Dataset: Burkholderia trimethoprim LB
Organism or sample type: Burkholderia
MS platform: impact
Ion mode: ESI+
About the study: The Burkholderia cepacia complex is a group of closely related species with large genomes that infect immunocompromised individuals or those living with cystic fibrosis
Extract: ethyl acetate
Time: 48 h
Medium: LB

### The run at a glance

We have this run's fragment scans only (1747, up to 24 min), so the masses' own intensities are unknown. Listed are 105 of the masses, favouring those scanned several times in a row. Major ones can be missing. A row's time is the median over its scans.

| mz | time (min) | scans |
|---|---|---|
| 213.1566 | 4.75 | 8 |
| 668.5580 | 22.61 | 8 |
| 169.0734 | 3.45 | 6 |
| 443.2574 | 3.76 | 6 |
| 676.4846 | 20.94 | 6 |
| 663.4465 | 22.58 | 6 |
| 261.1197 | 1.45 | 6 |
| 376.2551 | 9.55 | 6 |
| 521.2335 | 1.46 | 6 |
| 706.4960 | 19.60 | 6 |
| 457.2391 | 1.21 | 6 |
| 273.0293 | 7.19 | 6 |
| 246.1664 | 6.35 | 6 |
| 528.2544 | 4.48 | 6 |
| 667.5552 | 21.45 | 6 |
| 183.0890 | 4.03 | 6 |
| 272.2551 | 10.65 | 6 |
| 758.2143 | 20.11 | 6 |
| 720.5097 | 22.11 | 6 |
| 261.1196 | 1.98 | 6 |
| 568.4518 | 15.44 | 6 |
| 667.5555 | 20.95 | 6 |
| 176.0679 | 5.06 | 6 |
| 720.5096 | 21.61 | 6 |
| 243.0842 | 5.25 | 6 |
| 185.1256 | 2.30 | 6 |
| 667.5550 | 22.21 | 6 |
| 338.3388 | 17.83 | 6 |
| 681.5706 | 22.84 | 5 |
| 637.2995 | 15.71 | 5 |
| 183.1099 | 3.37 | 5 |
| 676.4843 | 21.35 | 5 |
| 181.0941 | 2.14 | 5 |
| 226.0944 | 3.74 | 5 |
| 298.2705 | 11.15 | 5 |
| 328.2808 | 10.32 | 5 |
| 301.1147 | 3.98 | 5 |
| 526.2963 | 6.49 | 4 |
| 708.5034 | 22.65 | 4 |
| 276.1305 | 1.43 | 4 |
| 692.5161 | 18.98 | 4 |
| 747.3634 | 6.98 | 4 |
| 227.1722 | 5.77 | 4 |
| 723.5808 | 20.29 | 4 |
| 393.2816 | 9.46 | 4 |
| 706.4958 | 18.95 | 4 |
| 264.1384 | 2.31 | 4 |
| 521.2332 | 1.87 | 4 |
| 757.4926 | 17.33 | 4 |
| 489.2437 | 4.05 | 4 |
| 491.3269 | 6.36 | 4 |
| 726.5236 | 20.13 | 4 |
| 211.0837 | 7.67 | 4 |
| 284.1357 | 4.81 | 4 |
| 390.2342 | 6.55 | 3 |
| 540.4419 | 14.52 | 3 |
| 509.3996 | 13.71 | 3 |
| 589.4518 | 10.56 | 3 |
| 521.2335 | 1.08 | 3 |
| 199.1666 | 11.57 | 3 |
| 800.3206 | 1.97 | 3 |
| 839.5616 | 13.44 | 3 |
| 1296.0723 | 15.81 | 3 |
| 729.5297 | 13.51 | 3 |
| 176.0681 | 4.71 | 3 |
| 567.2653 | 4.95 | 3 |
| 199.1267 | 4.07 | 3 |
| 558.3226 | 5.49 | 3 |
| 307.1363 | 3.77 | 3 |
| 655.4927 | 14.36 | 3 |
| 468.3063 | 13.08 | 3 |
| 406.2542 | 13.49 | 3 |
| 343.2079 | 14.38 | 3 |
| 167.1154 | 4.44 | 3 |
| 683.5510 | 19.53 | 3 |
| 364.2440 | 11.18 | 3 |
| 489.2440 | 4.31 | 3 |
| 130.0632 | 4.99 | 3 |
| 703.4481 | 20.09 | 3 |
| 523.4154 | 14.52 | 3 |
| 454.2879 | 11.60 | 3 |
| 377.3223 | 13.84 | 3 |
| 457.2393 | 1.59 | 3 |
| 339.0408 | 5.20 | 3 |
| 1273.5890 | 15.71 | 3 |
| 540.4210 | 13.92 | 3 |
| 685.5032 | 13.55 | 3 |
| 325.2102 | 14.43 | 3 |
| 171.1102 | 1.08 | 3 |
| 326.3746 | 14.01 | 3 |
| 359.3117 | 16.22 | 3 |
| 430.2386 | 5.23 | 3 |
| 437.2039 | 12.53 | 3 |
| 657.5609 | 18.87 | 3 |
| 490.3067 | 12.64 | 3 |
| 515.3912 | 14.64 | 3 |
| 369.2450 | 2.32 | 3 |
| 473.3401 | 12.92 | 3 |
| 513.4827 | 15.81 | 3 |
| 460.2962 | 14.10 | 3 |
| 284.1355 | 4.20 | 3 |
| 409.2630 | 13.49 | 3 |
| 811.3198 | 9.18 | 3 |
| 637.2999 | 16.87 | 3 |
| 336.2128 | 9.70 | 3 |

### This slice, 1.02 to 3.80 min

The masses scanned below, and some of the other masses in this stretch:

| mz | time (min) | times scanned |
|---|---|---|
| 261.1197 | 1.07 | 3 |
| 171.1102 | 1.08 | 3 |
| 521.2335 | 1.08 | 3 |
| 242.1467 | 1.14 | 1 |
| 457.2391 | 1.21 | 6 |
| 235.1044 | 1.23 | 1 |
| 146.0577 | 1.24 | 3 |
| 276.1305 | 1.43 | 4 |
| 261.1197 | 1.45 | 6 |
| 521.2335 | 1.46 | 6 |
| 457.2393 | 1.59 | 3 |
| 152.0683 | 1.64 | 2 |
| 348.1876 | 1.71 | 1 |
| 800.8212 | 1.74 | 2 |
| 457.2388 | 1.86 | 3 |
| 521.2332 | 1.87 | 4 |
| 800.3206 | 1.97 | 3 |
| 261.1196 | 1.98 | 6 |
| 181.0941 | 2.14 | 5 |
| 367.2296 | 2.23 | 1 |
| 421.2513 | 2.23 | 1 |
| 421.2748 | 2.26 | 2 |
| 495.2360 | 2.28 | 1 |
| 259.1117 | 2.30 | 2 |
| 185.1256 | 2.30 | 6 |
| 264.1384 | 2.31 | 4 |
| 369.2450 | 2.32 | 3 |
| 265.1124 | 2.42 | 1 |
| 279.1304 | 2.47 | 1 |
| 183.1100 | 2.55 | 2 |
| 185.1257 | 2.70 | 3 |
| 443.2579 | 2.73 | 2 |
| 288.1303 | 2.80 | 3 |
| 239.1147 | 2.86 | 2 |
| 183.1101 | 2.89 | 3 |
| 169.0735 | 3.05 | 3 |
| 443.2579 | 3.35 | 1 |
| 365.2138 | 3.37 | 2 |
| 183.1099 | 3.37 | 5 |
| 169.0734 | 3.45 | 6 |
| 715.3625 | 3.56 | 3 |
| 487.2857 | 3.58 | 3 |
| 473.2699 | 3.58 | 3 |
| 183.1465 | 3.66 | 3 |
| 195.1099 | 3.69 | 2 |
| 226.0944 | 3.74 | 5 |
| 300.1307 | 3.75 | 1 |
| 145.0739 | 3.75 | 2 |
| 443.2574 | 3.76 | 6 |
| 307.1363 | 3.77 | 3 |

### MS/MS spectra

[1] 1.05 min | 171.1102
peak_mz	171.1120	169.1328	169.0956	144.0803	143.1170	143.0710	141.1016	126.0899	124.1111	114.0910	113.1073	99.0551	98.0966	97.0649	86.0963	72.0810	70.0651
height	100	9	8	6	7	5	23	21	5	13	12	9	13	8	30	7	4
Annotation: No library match. No confident formula. Precursor loses CH3NO to 126.0899. By mass alone: 99.0551 C4H7N2O+, 86.0963 C5H12N+, 72.0810 C4H10N+.

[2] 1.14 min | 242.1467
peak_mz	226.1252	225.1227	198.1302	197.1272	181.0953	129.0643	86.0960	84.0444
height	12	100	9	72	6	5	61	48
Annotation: [M+H]+ of C11H19N3O3; a weak lead is CC(C)CC1NC(=O)C(CCC(N)=O)NC1=O or something close to it. Likely class: Carboxylic acids and derivatives.
Peak assignments: 84.0444: C4H6NO+ | 86.0960: C5H12N+ | 129.0643: C5H9N2O2+ | 181.0953: C9H13N2O2+ | 197.1272: C10H17N2O2+ | 225.1227: C11H17N2O3+

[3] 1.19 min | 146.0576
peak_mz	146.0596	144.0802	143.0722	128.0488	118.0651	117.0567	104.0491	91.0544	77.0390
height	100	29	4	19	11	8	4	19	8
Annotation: Ion formula C9H8NO+; adduct and structure open.
Peak assignments: 77.0390: C6H5+ | 91.0544: C7H7+ | 104.0491: C7H6N+ | 118.0651: C8H8N+ | 128.0488: C9H6N+ | 146.0596: precursor

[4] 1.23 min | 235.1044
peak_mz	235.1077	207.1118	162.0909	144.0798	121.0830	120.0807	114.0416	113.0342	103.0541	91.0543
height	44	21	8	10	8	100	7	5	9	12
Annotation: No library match. No confident formula. By mass alone: 120.0807 C8H10N+, 91.0543 C7H7+.

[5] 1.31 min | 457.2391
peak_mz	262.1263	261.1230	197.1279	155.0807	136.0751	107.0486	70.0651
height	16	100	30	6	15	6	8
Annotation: [M+H]+ of C24H32N4O5; a weak lead is Mabetailiamide, CC(C)C1NC(=O)C2CCCN2C(=O)C(Cc2ccc(O)cc2)NC(=O)C2CCCN2C1=O or something close to it. Likely class: Carboxylic acids and derivatives.
Peak assignments: 70.0651: C4H8N+ | 107.0486: C7H7O+ | 136.0751: C8H10NO+ | 155.0807: C7H11N2O2+ | 197.1279: C10H17N2O2+ | 261.1230: C14H17N2O3+

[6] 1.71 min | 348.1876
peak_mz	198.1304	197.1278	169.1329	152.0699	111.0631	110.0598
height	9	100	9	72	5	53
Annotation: Ion C16H27N3NaO4+, likely [M+Na]+ of C16H27N3O4; structure open. A better scan would help confirm this.
Possible structures for C16H27N3O4 [M+Na]+ (probability): Ile-Pro-Pro, CCC(C)C(N)C(=O)N1CCCC1C(=O)N1CCCC1C(=O)O (14%) | Leu-Pro-Pro, CC(C)CC(N)C(=O)N1CCCC1C(=O)N1CCCC1C(=O)O (4%) | other (82%)
Peak assignments: 110.0598: C6H8NO+ | 152.0699: C8H10NO2+ | 169.1329: C9H17N2O+ | 197.1278: C10H17N2O2+

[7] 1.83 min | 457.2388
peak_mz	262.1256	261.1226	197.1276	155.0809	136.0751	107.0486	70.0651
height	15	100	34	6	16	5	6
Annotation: [M+H]+ of C24H32N4O5; a weak lead is Mabetailiamide, CC(C)C1NC(=O)C2CCCN2C(=O)C(Cc2ccc(O)cc2)NC(=O)C2CCCN2C1=O or something close to it. Likely class: Carboxylic acids and derivatives.
Possible structures for C24H32N4O5 [M+H]+ (probability): Mabetailiamide, CC(C)C1NC(=O)C2CCCN2C(=O)C(Cc2ccc(O)cc2)NC(=O)C2CCCN2C1=O (27%) | other (73%)
Peak assignments: 70.0651: C4H8N+ | 107.0486: C7H7O+ | 136.0751: C8H10NO+ | 155.0809: C7H11N2O2+ | 197.1276: C10H17N2O2+ | 261.1226: C14H17N2O3+

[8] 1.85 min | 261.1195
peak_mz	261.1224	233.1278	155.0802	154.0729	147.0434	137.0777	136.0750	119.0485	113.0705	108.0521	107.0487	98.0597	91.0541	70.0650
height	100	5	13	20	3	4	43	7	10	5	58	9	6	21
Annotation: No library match. No confident formula. By mass alone: 91.0541 C7H7+, 70.0650 C4H8N+.

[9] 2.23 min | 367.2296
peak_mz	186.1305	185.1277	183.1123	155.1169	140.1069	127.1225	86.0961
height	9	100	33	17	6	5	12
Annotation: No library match. No confident formula. By mass alone: 127.1225 C7H15N2+, 86.0961 C5H12N+.

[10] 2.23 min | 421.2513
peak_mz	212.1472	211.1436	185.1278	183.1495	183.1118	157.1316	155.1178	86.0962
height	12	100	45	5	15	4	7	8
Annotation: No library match. Tentative formulas, best first: C23H37N2O3S+, score 0.23. By mass alone: 86.0962 C5H12N+.

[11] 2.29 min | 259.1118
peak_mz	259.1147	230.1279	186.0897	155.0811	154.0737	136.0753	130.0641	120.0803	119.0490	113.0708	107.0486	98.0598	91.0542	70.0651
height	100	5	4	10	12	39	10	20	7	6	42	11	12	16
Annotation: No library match. Tentative formulas, best first: C11H19N2O3S+, score 0.17. By mass alone: 113.0708 C5H9N2O+, 91.0542 C7H7+, 70.0651 C4H8N+.

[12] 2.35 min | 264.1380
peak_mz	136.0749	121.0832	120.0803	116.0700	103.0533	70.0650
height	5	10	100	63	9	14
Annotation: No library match. Tentative formulas, best first: C10H22N3O3S+, score 0.31. By mass alone: 116.0700 C5H10NO2+, 70.0650 C4H8N+.

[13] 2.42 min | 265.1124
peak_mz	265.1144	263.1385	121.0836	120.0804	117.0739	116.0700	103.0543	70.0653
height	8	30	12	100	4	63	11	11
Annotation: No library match. Tentative formulas, best first: C12H17N4OS+, score 0.11. By mass alone: 103.0543 C8H7+, 70.0653 C4H8N+.

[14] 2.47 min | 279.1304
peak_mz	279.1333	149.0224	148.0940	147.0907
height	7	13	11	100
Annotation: Likely alpha-ribazole, Cc1cc2ncn(C3OC(CO)C(O)C3O)c2cc1C (C14H18N2O4, [M+H]+). Likely class: Nucleoside and nucleotide analogues.
Possible structures for C14H18N2O4 [M+H]+ (probability): alpha-ribazole, Cc1cc2ncn(C3OC(CO)C(O)C3O)c2cc1C (79%) | other (21%)
Peak assignments: 147.0907: C9H11N2+ from *n1cnc2cc(C)c(C)cc21 | 149.0224: C8H5O3+ | 279.1333: precursor

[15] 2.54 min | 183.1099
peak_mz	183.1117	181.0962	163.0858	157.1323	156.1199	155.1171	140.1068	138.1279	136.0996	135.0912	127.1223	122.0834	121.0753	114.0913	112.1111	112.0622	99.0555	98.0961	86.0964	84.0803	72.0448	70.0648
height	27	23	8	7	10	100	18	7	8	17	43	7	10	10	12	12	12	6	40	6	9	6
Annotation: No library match. No confident formula. By mass alone: 127.1223 C7H15N2+, 112.1111 C7H14N+, 98.0961 C6H12N+, 86.0964 C5H12N+, 84.0803 C5H10N+, 72.0448 C3H6NO+, 70.0648 C4H8N+.

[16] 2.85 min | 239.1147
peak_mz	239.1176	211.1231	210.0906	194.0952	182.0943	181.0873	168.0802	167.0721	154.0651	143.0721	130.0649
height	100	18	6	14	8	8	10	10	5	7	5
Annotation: Ion C15H15N2O+, likely [M+H]+ of C15H14N2O; structure open.
Peak assignments: 130.0649: C9H8N+ | 154.0651: C11H8N+ | 168.0802: C12H10N+ | 194.0952: C14H12N+ | 210.0906: C14H12NO+ | 211.1231: C14H15N2+ | 239.1176: precursor

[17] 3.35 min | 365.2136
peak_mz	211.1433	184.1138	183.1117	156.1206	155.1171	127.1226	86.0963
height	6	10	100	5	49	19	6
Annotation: The ion at 183.1117 would be the monomer if this is a proton-bound dimer. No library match. No confident formula. By mass alone: 127.1226 C7H15N2+, 86.0963 C5H12N+.

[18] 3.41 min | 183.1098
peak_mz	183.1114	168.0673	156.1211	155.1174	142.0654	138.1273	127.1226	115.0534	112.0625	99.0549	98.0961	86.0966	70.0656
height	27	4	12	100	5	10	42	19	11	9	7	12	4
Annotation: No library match. No confident formula. By mass alone: 127.1226 C7H15N2+, 98.0961 C6H12N+, 86.0966 C5H12N+.

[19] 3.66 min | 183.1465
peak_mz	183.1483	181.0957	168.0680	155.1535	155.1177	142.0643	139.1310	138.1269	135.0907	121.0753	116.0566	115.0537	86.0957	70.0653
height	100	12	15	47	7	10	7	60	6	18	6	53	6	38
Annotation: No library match. No confident formula. By mass alone: 155.1535 C9H19N2+, 86.0957 C5H12N+.

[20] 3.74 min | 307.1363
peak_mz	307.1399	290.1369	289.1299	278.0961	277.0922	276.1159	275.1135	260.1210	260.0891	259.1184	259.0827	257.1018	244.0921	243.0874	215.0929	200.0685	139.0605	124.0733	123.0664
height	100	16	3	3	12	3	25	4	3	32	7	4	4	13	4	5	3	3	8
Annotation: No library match. Tentative formulas, best first: C13H23O8+, score 0.16.

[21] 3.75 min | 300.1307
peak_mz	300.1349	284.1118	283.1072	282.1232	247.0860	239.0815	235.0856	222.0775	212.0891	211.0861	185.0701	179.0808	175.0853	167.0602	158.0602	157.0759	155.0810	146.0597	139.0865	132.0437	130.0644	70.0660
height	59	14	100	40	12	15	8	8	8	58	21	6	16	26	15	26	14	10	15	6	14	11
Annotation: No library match. Tentative formulas, best first: C14H19N3NaO3+, score 0.20. By mass alone: 70.0660 C4H8N+.

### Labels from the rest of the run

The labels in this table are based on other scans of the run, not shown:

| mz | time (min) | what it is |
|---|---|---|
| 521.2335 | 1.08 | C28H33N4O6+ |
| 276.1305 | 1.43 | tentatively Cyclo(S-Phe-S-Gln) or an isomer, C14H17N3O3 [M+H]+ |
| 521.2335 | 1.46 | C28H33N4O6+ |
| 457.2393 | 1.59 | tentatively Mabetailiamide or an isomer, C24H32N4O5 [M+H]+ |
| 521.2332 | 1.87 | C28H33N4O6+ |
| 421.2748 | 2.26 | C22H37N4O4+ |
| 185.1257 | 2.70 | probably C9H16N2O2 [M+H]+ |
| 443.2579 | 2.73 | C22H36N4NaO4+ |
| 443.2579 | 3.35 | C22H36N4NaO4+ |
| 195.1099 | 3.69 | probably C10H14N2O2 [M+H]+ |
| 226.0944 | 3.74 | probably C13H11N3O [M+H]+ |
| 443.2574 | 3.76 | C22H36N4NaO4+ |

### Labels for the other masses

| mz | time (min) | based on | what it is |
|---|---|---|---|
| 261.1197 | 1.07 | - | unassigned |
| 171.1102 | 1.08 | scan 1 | unassigned |
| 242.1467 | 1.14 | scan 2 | tentatively CC(C)CC1NC(=O)C(CCC(N)=O)NC1=O or an isomer, C11H19N3O3 [M+H]+ |
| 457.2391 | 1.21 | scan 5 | tentatively Mabetailiamide or an isomer, C24H32N4O5 [M+H]+ |
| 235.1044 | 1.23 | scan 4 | unassigned |
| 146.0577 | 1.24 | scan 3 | C9H8NO+ |
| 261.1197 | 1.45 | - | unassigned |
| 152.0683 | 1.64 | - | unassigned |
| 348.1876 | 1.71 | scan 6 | probably C16H27N3O4 [M+Na]+ |
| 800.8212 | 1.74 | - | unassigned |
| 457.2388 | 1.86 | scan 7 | tentatively Mabetailiamide or an isomer, C24H32N4O5 [M+H]+ |
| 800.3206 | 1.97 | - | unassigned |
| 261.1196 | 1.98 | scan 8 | unassigned |
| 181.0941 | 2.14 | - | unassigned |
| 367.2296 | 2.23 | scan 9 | unassigned |
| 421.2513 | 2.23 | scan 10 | unassigned |
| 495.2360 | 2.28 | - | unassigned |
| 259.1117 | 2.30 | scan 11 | unassigned |
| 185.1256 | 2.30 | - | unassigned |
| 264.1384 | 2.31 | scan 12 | unassigned |
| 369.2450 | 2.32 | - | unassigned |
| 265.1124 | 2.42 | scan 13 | unassigned |
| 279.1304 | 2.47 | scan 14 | likely alpha-ribazole, C14H18N2O4 [M+H]+ |
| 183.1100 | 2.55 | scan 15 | unassigned |
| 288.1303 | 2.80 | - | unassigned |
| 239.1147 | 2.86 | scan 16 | probably C15H14N2O [M+H]+ |
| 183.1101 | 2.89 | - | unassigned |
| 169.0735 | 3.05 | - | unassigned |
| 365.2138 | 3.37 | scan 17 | unassigned |
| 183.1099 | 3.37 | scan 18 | unassigned |
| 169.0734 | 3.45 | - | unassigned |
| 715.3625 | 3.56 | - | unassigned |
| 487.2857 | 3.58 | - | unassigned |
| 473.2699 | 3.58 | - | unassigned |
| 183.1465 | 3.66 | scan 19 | unassigned |
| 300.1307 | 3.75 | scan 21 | unassigned |
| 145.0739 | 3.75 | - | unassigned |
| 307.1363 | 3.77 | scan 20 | unassigned |